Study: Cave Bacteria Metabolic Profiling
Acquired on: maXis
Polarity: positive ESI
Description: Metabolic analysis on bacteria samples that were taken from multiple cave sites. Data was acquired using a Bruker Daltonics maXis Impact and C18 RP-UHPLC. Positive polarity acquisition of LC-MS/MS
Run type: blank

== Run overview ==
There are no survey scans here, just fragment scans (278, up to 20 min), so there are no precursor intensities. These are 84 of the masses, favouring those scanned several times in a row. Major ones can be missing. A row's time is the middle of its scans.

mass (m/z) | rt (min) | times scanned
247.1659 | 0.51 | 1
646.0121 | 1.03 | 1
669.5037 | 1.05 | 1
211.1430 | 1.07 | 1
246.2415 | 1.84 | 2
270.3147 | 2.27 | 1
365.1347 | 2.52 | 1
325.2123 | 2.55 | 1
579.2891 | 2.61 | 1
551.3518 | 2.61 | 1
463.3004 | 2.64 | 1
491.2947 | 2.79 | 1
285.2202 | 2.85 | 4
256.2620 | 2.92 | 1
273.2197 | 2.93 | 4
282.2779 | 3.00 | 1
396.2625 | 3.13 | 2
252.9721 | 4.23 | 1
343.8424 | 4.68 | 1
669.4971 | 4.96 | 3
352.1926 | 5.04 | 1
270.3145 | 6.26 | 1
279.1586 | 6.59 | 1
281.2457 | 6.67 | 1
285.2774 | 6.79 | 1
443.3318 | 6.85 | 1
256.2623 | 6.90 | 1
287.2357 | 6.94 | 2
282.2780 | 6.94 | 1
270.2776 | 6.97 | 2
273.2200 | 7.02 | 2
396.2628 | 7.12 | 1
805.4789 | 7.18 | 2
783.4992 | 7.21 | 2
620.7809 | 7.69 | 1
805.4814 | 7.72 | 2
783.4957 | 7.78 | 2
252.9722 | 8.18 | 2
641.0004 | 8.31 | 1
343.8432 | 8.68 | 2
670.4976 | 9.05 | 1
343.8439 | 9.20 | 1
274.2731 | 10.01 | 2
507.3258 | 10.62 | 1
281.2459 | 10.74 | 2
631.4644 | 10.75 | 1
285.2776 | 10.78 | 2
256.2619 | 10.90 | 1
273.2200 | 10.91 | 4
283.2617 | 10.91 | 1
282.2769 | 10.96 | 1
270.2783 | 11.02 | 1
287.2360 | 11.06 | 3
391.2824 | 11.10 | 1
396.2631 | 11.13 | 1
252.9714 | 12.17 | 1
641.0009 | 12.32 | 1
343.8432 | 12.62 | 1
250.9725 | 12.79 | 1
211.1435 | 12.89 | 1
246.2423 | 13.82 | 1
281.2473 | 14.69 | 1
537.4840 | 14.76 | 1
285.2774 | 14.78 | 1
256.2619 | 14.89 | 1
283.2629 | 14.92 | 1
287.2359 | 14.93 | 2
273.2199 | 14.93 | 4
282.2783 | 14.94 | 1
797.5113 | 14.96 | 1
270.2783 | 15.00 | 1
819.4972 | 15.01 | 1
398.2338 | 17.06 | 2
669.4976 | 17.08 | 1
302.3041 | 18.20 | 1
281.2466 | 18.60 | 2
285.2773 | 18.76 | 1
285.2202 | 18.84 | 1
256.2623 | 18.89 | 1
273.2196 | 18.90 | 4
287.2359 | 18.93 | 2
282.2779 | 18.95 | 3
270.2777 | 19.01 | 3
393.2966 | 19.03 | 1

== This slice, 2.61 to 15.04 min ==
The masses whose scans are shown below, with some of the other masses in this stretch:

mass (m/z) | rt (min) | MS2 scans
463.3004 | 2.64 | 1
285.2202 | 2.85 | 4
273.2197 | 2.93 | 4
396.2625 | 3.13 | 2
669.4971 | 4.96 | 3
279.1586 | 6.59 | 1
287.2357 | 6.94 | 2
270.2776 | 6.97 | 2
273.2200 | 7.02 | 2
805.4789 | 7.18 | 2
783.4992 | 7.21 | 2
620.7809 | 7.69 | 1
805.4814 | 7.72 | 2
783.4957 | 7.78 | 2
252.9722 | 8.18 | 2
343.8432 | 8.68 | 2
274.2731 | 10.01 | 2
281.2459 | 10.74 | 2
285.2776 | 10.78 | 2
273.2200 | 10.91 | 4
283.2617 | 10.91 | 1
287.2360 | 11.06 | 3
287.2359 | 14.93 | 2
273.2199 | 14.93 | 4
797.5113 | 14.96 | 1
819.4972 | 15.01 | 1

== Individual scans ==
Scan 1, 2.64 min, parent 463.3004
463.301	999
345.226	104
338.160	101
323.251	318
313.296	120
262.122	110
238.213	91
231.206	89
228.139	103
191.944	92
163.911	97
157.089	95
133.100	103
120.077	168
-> Candidate ion formulas, none certain: C22H43N2O8+ 0.09.

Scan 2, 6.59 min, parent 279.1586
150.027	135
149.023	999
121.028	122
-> Unknown.

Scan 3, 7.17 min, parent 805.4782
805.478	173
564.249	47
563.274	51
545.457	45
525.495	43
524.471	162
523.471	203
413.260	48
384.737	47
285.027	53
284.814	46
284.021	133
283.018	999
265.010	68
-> Tentative composition C39H75NaO13P+.
Peak assignments: 805.478 = C39H75NaO13P+ (precursor); 525.495 = C35H66NaO+

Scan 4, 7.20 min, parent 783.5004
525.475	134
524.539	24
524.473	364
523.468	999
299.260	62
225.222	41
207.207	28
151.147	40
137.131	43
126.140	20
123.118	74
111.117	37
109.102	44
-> A weak lead: PI 30:0, C39H75O13P, [M+H]+.
Peak assignments: 299.260 = C18H35O3+; 225.222 = C15H29O+; 151.147 = C11H19+; 137.131 = C10H17+; 123.118 = C9H15+; 109.102 = C8H13+

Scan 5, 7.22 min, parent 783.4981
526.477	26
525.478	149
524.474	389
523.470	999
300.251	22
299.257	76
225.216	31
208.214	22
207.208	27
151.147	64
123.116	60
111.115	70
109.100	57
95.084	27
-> A weak lead: PI 30:0, C39H75O13P, [M+H]+.
Peak assignments: 299.257 = C18H35O3+; 151.147 = C11H19+; 123.116 = C9H15+; 111.115 = C8H15+; 109.100 = C8H13+

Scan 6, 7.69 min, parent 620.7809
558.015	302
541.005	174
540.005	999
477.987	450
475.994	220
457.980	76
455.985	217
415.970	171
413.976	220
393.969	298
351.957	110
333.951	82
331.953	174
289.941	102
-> Likely inorganic or metal-containing ion.

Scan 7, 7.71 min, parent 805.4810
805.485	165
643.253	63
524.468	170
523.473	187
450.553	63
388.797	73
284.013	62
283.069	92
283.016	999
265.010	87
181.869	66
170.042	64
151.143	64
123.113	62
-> A weak lead: PI 30:0, C39H75O13P, [M+Na]+.

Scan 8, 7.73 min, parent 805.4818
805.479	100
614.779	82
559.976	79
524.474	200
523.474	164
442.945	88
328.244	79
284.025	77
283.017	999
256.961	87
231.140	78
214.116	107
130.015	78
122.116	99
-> Tentative composition C39H75NaO13P+.
Peak assignments: 805.479 = C39H75NaO13P+ (precursor); 231.140 = C15H19O2+

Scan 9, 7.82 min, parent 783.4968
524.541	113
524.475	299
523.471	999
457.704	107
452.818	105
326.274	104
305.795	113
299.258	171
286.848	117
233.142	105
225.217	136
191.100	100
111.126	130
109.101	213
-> Elutes with scan 7, and together they fit one molecule, C39H75O13P, as [M+Na]+ there and [M+H]+ here. A weak lead: PI 30:0, C39H75O13P, [M+H]+.
Peak assignments: 523.471 = C33H63O4+; 299.258 = C18H35O3+; 109.101 = C8H13+

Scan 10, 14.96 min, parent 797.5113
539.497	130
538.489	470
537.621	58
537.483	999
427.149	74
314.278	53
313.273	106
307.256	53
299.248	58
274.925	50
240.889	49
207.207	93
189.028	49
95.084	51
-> Probably PI 31:0, C40H77O13P, as [M+H]+.
Peak assignments: 313.273 = C19H37O3+

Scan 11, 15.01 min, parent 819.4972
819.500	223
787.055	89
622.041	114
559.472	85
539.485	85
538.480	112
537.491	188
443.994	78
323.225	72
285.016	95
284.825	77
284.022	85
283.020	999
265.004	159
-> Comes out with scan 10, and together they fit one molecule, C40H77O13P, as [M+H]+ there and [M+Na]+ here. A weak lead: PI 31:0, C40H77O13P, [M+Na]+.
Peak assignments: 819.500 = C40H77NaO13P+ (precursor); 323.225 = C19H31O4+

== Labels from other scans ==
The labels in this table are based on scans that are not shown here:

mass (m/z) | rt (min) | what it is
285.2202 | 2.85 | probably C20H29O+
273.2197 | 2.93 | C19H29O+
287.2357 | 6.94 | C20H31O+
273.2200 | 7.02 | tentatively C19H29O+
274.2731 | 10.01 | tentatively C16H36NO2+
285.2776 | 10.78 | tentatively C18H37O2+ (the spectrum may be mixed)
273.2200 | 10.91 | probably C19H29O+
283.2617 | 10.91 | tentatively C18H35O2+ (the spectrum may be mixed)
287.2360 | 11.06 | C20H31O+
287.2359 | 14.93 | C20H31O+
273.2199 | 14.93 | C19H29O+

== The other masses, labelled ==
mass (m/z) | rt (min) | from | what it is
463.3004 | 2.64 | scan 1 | unknown
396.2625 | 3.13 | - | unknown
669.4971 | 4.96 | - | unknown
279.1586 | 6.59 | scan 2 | unknown
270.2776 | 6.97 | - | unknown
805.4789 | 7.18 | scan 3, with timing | probably [M+Na]+ of the molecule that gives 783.4992 (tentatively PI 30:0)
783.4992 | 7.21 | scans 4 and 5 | tentatively PI 30:0, C39H75O13P [M+H]+
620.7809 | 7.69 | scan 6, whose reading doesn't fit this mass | unknown
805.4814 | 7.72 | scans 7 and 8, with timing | probably [M+Na]+ of the molecule that gives 783.4957 (tentatively PI 30:0)
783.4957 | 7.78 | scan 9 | tentatively PI 30:0, C39H75O13P [M+H]+
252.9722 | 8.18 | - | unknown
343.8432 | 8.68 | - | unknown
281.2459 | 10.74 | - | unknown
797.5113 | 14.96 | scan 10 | likely PI 31:0, C40H77O13P [M+H]+
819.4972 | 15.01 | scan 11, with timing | probably [M+Na]+ of the molecule that gives 797.5113 (likely PI 31:0)

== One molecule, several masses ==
- At 7.21 min, 2 masses probably come from one molecule, tentatively PI 30:0 (C39H75O13P): 783.4992 [M+H]+ and 805.4789 [M+Na]+.
- At 7.78 min, 2 masses probably come from one molecule, tentatively PI 30:0 (C39H75O13P): 783.4957 [M+H]+ and 805.4814 [M+Na]+.
- At 14.96 min, 2 masses probably come from one molecule, likely PI 31:0 (C40H77O13P): 797.5113 [M+H]+ and 819.4972 [M+Na]+.